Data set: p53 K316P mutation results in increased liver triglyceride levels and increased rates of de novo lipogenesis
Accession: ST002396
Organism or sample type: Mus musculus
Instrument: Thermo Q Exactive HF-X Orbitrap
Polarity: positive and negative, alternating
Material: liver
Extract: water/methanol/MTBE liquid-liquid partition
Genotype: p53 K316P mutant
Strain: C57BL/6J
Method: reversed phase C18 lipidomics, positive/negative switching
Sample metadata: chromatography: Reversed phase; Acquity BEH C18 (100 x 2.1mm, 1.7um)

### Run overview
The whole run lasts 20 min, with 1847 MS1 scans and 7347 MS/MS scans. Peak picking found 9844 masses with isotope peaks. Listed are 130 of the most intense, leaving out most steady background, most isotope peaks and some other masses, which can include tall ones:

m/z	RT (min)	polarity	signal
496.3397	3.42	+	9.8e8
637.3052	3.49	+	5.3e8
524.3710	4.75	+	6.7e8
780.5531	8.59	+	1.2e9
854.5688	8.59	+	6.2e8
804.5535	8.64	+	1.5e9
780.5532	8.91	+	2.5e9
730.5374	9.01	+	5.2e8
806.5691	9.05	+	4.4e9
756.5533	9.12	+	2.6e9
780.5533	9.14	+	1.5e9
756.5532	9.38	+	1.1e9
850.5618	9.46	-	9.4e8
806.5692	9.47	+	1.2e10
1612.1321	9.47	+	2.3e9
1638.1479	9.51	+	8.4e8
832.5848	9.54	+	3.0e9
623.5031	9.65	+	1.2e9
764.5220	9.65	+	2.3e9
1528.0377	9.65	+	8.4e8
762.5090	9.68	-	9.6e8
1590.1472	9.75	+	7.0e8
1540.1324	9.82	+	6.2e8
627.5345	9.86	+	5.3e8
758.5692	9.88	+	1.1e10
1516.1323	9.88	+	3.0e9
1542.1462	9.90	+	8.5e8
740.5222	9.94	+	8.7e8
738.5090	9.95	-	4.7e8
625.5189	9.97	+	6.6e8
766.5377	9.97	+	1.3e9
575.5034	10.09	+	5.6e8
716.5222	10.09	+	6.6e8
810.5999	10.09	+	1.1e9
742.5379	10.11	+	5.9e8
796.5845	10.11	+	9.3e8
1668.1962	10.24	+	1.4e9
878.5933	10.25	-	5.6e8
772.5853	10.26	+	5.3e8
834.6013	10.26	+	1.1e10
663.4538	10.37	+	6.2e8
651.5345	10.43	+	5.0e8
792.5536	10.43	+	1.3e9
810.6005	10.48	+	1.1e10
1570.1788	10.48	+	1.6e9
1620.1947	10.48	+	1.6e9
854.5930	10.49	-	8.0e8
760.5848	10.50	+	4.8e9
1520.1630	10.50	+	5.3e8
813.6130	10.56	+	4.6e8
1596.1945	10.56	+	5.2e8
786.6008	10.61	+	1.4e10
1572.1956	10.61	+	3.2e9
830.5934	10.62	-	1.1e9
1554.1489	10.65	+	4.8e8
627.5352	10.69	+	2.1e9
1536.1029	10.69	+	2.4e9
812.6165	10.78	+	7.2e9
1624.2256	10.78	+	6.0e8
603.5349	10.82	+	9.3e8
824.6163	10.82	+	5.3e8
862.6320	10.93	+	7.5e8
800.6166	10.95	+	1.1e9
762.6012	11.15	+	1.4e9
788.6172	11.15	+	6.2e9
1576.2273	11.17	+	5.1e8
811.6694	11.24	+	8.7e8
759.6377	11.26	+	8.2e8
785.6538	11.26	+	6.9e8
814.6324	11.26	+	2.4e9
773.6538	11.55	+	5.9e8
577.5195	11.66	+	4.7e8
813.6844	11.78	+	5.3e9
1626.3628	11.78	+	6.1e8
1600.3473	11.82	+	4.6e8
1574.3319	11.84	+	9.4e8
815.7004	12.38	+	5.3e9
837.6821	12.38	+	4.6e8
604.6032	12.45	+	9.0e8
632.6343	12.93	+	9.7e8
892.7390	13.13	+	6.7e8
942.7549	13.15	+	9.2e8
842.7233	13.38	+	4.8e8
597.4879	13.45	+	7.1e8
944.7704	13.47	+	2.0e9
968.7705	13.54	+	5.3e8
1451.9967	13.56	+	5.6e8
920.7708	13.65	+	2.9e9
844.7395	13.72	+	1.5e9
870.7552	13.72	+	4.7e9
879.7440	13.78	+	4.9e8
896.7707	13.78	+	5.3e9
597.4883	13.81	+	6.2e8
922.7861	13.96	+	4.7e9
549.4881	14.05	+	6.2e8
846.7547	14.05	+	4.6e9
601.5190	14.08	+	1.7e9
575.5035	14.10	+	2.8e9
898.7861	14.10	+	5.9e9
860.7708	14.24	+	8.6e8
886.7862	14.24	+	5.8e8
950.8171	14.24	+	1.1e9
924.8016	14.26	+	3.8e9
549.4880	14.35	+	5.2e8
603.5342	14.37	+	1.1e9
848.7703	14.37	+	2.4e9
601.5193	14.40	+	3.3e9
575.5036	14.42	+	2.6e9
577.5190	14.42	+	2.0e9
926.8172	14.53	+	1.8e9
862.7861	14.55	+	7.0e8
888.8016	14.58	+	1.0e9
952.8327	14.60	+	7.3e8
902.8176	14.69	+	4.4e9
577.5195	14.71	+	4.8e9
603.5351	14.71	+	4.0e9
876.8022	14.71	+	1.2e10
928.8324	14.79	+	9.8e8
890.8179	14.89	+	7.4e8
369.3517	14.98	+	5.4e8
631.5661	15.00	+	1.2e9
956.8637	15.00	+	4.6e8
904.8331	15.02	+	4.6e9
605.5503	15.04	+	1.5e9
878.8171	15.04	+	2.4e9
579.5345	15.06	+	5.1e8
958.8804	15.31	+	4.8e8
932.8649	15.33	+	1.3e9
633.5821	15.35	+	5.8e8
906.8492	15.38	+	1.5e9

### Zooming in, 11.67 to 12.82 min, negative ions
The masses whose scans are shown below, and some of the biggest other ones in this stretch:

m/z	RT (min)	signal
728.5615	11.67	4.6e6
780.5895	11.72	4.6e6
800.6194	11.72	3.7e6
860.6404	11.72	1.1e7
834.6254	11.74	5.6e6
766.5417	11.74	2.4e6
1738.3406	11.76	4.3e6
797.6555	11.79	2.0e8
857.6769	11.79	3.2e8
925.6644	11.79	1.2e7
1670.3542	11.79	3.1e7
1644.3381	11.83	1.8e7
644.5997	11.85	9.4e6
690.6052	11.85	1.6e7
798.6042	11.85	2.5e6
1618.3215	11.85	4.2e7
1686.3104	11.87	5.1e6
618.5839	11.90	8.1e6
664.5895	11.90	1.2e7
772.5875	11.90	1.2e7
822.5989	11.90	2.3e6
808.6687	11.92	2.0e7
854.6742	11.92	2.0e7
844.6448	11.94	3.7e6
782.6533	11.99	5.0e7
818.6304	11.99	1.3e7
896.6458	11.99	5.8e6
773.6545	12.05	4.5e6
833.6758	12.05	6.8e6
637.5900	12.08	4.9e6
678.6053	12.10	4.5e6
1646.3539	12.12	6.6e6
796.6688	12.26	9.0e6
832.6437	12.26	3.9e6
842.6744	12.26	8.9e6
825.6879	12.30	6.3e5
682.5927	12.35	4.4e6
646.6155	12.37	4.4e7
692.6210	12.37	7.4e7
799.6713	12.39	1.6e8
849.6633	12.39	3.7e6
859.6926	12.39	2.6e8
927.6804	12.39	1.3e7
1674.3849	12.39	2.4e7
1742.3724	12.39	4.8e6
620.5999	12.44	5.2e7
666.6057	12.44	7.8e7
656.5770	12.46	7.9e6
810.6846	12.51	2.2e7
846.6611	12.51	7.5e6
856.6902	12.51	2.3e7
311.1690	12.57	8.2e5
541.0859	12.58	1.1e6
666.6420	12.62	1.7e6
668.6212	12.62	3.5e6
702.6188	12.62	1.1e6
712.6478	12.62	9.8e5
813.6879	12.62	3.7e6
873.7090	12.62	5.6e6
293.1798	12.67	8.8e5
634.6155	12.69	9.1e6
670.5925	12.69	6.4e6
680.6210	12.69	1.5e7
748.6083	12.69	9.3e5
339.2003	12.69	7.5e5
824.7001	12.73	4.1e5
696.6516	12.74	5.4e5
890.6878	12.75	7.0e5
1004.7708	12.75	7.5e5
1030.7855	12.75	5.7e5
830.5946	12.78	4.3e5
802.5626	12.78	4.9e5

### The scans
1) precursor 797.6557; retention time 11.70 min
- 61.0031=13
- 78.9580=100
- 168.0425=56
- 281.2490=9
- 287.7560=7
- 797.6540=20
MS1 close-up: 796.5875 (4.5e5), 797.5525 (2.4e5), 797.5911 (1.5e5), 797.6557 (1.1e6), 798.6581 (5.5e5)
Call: Tentative composition C46H90N2O6P-.

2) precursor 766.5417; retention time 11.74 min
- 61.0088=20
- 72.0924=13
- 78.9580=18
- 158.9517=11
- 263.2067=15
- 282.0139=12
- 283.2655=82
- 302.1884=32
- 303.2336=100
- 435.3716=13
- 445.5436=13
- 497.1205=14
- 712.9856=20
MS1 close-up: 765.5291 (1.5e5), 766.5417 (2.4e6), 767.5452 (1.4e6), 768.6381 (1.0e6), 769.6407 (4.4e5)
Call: Likely the lipid PE 38:4 (C43H78NO8P, [M-H]-). (p = 0.77).
Fragment ions:
- 303.2336 = C20H31O2-
- 283.2655 = C18H35O2-

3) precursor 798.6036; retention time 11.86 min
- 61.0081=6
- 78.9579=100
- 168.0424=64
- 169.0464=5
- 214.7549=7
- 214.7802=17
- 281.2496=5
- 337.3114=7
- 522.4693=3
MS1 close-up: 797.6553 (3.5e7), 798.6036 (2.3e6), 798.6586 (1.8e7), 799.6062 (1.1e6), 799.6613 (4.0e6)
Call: Tentative composition C45H85NO8P-. Another ion of the same compound would help confirm this. The spectrum may be mixed.

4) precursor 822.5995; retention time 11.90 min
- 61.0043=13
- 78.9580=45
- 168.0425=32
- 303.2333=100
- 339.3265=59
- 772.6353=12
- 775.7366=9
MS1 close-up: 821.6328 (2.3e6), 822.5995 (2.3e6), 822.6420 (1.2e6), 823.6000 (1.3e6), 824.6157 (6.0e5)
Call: Likely formula C47H86NO8P ([M-H]-, ion C47H85NO8P-). A better scan would help confirm this. (p = 0.92).
Fragment ions:
- 303.2333 = C20H31O2-
- 168.0425 = C8H8O4-•

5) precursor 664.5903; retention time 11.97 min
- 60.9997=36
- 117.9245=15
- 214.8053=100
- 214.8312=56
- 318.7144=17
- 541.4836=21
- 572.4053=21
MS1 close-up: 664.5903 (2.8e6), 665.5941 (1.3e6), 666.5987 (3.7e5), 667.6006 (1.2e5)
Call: Likely inorganic or metal-containing ion. (p = 0.65)

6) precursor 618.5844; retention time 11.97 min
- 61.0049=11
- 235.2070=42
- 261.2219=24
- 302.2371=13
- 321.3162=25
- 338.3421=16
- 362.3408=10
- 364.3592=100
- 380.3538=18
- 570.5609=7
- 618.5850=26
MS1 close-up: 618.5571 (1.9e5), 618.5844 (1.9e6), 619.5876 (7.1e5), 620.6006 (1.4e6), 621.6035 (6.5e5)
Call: A weak lead: Cer 40:2;O2, C40H77NO3, [M-H]-. (p = 0.64).
Fragment ions:
- 618.5850 = precursor
- 380.3538 = C24H46NO2-
- 364.3592 = C24H46NO-
- 321.3162 = C22H41O-
- 235.2070 = C16H27O-

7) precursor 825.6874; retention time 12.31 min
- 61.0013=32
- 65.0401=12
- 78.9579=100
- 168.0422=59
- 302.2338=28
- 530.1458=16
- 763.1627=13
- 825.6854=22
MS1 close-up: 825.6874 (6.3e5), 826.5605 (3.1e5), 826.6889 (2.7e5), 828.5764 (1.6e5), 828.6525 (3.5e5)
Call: Fragments with one fitting formula: 168.0422 C6H6N3O3-, 65.0401 C5H5-.

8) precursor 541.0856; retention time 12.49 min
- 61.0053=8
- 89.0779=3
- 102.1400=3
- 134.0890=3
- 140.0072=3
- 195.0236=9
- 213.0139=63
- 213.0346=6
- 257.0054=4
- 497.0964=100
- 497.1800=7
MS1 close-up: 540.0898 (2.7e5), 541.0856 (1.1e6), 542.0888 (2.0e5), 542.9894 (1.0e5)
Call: Neutral losses: CO2 to 497.0964. Tentative formulas, best first: C30H16F3N2O3S-, score 0.21.

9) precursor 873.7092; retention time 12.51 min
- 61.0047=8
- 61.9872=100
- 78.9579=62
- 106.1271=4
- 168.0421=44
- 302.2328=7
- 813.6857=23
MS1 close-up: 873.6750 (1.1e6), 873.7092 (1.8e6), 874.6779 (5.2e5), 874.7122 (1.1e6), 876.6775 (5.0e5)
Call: Tentative composition C49H98N2O8P-. Another ion of the same compound would help confirm this.

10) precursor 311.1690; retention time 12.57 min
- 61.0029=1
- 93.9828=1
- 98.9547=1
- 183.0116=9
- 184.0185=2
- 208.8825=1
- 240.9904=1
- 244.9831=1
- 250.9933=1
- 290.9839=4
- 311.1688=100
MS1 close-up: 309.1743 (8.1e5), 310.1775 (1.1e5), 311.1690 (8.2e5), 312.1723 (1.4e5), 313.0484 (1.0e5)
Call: Composition C17H27O3S-; not identified further.

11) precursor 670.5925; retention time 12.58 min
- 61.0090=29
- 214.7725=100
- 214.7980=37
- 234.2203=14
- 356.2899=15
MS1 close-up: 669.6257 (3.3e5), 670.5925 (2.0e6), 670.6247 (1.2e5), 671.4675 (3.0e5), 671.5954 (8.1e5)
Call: Composition C41H81ClNO3-; not identified further. Another ion of the same compound would help confirm this. Much of the strong signal is not assigned to this ion.

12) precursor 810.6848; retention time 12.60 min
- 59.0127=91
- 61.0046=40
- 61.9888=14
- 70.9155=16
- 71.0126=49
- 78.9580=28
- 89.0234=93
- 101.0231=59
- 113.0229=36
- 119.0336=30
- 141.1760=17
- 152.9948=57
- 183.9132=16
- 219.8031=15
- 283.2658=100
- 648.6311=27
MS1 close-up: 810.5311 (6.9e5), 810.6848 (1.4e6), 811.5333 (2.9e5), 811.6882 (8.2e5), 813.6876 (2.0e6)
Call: Tentative composition C48H92NO8-.

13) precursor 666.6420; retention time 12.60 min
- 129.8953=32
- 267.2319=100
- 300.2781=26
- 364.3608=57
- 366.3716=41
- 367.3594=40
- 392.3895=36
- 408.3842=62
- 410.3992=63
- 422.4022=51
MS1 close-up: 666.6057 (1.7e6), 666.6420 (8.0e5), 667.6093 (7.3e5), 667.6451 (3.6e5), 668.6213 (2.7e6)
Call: Tentative composition C42H84NO4-. A better scan would help confirm this. The spectrum may be mixed.

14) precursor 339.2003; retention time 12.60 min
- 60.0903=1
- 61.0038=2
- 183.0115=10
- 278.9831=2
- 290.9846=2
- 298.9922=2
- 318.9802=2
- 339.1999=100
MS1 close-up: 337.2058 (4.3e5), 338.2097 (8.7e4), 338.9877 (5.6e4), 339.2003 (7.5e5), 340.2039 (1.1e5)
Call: Likely formula C19H32O3S ([M-H]-, ion C19H31O3S-).

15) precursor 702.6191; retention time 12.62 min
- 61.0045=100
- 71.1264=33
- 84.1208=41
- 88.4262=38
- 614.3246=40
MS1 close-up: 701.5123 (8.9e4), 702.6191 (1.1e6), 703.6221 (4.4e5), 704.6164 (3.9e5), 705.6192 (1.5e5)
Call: Comes out with scan 13, and together they fit one molecule, C42H85NO4, as [M-H]- there and [M+Cl]- here. That would make the ion C42H85ClNO4-.

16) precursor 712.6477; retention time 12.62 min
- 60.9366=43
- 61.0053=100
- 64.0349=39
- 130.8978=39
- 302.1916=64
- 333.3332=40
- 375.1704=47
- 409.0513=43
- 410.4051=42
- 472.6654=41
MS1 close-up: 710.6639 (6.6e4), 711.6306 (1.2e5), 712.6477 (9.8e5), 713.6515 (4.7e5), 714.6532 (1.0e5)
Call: Elutes with scan 13, and together they fit one molecule, C42H85NO4, as [M-H]- there and [M+HCOO]- here. That would make the ion C43H86NO6-.

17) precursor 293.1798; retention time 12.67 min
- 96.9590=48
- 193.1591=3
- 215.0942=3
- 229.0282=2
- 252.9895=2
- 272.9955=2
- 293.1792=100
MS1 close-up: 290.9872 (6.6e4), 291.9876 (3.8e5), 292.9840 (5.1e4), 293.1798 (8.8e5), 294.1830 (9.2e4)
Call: Likely formula C14H30O4S ([M-H]-, ion C14H29O4S-).

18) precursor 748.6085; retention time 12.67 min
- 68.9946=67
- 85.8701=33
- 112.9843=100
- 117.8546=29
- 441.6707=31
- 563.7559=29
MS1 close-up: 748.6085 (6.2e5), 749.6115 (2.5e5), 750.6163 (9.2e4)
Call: Appears at about the same time as scan 11, and the two masses fit one molecule, C41H81NO3, as [M+Cl]- there and [M+CF3COO]- here. From this scan alone: Tentative composition C43H83NNaO7-. Another ion of the same compound would help confirm this.

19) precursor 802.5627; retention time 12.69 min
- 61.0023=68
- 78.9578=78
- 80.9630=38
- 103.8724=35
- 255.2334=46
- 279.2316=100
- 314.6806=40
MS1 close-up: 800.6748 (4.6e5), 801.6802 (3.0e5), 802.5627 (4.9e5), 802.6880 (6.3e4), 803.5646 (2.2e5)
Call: Tentative composition C43H81NO10P-.

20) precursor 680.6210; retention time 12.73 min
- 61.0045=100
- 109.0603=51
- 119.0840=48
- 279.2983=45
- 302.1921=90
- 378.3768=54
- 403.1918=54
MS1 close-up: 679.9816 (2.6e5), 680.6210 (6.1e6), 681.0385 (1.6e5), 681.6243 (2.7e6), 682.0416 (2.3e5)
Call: Comes out with scan 11, and together they fit one molecule, C41H81NO3, as [M+Cl]- there and [M+HCOO]- here. That would make the ion C42H82NO5-.

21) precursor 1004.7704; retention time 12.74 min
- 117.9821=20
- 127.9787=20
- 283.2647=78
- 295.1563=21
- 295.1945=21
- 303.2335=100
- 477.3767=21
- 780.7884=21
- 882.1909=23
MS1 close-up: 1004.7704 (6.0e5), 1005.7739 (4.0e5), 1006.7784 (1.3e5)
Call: Tentative composition C59H107NO9P-. (p = 0.58).
Fragment ions:
- 477.3767 = C33H49O2-
- 303.2335 = C20H31O2-
- 295.1945 = C20H25NO-•
- 295.1563 = C16H23O5-
- 283.2647 = C18H35O2-
Chance of each structure for C59H108NO9P [M-H]-:
- CCC=CCC=CCC=CCC=CCCCCCCC(=O)OC(COC(=O)CCCCCCCCCCCCCCCCC)COP(=O)(O)OCCNC(=O)CCCCCCCCCCCCCCC: 0.11
- CCCCCC=CCC=CCC=CCC=CCCCC(=O)OC(COC(=O)CCCCCCCCCCCCCCCCC)COP(=O)(O)OCCNC(=O)CCCCCCCCCCCCCCC: 0.05
- other: 0.84

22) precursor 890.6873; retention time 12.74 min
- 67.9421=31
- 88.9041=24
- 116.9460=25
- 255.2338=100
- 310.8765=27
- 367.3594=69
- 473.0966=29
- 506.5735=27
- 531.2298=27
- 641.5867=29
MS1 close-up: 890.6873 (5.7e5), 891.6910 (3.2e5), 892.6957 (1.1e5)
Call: Likely formula C47H94NO8P ([M+CH3COO]-, ion C49H97NO10P-).

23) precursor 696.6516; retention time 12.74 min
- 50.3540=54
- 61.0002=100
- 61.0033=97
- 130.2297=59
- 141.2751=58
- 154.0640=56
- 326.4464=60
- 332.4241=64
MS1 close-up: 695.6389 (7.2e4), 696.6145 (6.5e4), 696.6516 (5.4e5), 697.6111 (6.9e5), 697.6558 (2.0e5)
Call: Tentative composition C43H86NO5-. A better scan would help confirm this. Much of the strong signal is not assigned to this ion.

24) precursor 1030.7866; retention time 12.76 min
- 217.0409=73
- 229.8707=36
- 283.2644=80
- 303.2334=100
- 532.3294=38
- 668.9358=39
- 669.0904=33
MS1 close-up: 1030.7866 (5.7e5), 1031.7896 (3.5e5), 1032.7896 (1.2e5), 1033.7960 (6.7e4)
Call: Tentative composition C61H109NO9P-. A better scan would help confirm this.

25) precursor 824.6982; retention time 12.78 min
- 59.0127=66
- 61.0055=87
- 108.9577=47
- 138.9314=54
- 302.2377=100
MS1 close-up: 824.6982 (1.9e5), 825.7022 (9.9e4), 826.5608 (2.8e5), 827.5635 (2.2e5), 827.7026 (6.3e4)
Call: Tentative composition C49H94NO8-. Another ion of the same compound would help confirm this. Much of the strong signal is not assigned to this ion.

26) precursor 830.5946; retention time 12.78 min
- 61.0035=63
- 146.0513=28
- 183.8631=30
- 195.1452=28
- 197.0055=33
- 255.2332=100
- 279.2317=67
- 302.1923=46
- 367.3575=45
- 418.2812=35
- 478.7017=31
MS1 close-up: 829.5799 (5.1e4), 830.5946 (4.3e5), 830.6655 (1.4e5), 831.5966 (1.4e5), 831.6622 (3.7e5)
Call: Composition C45H85NO10P-; not identified further. A better scan would help confirm this.

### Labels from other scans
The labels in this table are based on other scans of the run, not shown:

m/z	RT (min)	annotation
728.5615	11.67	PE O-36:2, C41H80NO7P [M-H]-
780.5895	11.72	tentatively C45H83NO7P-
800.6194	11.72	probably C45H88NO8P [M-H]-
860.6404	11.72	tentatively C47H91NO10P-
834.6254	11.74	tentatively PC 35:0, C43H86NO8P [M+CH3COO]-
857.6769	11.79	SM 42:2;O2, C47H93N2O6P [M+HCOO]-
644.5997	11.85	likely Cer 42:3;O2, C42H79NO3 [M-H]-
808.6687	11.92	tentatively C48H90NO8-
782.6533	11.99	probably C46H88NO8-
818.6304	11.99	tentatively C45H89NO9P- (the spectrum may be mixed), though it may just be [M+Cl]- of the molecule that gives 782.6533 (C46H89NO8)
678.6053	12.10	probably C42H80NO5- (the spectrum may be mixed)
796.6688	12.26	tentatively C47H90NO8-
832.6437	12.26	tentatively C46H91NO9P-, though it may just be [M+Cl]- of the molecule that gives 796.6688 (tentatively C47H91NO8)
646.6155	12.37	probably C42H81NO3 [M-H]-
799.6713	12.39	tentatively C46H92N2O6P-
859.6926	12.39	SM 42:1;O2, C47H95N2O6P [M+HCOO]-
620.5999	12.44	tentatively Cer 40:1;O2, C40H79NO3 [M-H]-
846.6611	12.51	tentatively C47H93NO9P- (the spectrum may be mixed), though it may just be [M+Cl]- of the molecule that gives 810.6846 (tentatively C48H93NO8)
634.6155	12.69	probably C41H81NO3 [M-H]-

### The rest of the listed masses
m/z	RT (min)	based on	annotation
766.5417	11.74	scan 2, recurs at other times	likely PE 38:4, C43H78NO8P [M-H]- (perhaps background, or a peak's tail)
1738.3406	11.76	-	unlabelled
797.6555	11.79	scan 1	tentatively C46H90N2O6P-
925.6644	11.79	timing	probably [M+HCOO+HCOONa]- of the molecule that gives 857.6769 (SM 42:2;O2)
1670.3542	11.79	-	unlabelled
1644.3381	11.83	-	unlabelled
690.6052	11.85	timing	probably [M+HCOO]- of the molecule that gives 644.5997 (likely Cer 42:3;O2)
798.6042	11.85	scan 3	tentatively C45H85NO8P- (the spectrum may be mixed)
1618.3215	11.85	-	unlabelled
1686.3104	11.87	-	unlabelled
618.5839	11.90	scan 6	tentatively Cer 40:2;O2, C40H77NO3 [M-H]-
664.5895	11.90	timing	probably [M+HCOO]- of the molecule that gives 618.5839 (tentatively Cer 40:2;O2)
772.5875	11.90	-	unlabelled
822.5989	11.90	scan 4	probably C47H86NO8P [M-H]-
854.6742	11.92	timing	probably [M+HCOO]- of the molecule that gives 808.6687 (tentatively C48H91NO8)
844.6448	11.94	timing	probably [M+Cl]- of the molecule that gives 808.6687 (tentatively C48H91NO8)
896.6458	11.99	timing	probably [M+CF3COO]- of the molecule that gives 782.6533 (C46H89NO8)
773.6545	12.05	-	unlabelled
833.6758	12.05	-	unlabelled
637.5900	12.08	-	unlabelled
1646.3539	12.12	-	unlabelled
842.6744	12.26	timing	probably [M+HCOO]- of the molecule that gives 796.6688 (tentatively C47H91NO8)
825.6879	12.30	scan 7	unlabelled
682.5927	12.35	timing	probably [M+Cl]- of the molecule that gives 646.6155 (C42H81NO3)
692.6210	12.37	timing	probably [M+HCOO]- of the molecule that gives 646.6155 (C42H81NO3)
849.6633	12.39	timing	probably [M+Cl]- of the molecule that gives 859.6926 (SM 42:1;O2)
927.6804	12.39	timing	probably [M+HCOO+HCOONa]- of the molecule that gives 859.6926 (SM 42:1;O2)
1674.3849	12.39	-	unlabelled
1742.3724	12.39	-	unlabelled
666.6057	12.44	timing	probably [M+HCOO]- of the molecule that gives 620.5999 (tentatively Cer 40:1;O2)
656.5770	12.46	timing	probably [M+Cl]- of the molecule that gives 620.5999 (tentatively Cer 40:1;O2)
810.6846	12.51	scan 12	tentatively C48H92NO8-, which with 856.6902 fits [M-H]- of C48H93NO8
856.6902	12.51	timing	probably [M+HCOO]- of the molecule that gives 810.6846 (tentatively C48H93NO8)
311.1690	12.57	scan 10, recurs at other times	probably C17H27O3S- (perhaps background, or a peak's tail)
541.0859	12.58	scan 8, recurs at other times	unlabelled (perhaps background, or a peak's tail)
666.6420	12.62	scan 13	tentatively C42H84NO4- (the spectrum may be mixed), which with 712.6478 and 702.6188 fits [M-H]- of C42H85NO4
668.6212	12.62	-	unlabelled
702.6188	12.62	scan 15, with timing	probably [M+Cl]- of the molecule that gives 666.6420 (tentatively C42H85NO4)
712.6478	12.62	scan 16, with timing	probably [M+HCOO]- of the molecule that gives 666.6420 (tentatively C42H85NO4)
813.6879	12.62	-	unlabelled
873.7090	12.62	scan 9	tentatively C49H98N2O8P-
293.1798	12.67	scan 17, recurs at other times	probably C14H30O4S [M-H]- (perhaps background, or a peak's tail)
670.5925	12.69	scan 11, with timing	probably [M+Cl]- of the molecule that gives 634.6155 (C41H81NO3)
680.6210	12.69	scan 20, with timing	probably [M+HCOO]- of the molecule that gives 634.6155 (C41H81NO3)
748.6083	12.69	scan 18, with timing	tentatively C43H83NNaO7-, though it may just be [M+CF3COO]- of the molecule that gives 634.6155 (C41H81NO3)
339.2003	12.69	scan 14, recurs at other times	probably C19H32O3S [M-H]- (perhaps background, or a peak's tail)
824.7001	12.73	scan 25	tentatively C49H94NO8- (the spectrum may be mixed)
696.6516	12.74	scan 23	tentatively C43H86NO5- (the spectrum may be mixed)
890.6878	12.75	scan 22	probably C47H94NO8P [M+CH3COO]-
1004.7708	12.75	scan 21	tentatively C59H107NO9P-
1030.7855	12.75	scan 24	tentatively C61H109NO9P-
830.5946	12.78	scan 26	probably C45H85NO10P-
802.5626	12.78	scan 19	tentatively C43H81NO10P-

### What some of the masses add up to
- At 11.79 min, 2 masses probably come from one molecule, SM 42:2;O2 (C47H93N2O6P): 857.6769 [M+HCOO]- and 925.6644 [M+HCOO+HCOONa]-.
- At 11.85 min, 2 masses probably come from one molecule, likely Cer 42:3;O2 (C42H79NO3): 644.5997 [M-H]- and 690.6052 [M+HCOO]-.
- At 11.90 min, 2 masses probably come from one molecule, tentatively Cer 40:2;O2 (C40H77NO3): 618.5839 [M-H]- and 664.5895 [M+HCOO]-.
- At 11.92 min, 3 masses probably come from one molecule, C48H91NO8: 808.6687 [M-H]-, 854.6742 [M+HCOO]- and 844.6448 [M+Cl]-.
- At 11.99 min, 2 masses probably come from one molecule, C46H89NO8: 782.6533 [M-H]- and 896.6458 [M+CF3COO]-.
- At 12.26 min, 2 masses probably come from one molecule, C47H91NO8: 796.6688 [M-H]- and 842.6744 [M+HCOO]-.
- At 12.37 min, 3 masses probably come from one molecule, C42H81NO3: 646.6155 [M-H]-, 692.6210 [M+HCOO]- and 682.5927 [M+Cl]-.
- At 12.39 min, 3 masses probably come from one molecule, SM 42:1;O2 (C47H95N2O6P): 859.6926 [M+HCOO]-, 849.6633 [M+Cl]- and 927.6804 [M+HCOO+HCOONa]-.
- At 12.44 min, 3 masses probably come from one molecule, tentatively Cer 40:1;O2 (C40H79NO3): 620.5999 [M-H]-, 666.6057 [M+HCOO]- and 656.5770 [M+Cl]-.
- At 12.51 min, 2 masses probably come from one molecule, C48H93NO8: 810.6846 [M-H]- and 856.6902 [M+HCOO]-.
- At 12.62 min, 3 masses probably come from one molecule, C42H85NO4: 666.6420 [M-H]-, 712.6478 [M+HCOO]- and 702.6188 [M+Cl]-.
- At 12.69 min, 3 masses probably come from one molecule, C41H81NO3: 634.6155 [M-H]-, 680.6210 [M+HCOO]- and 670.5925 [M+Cl]-.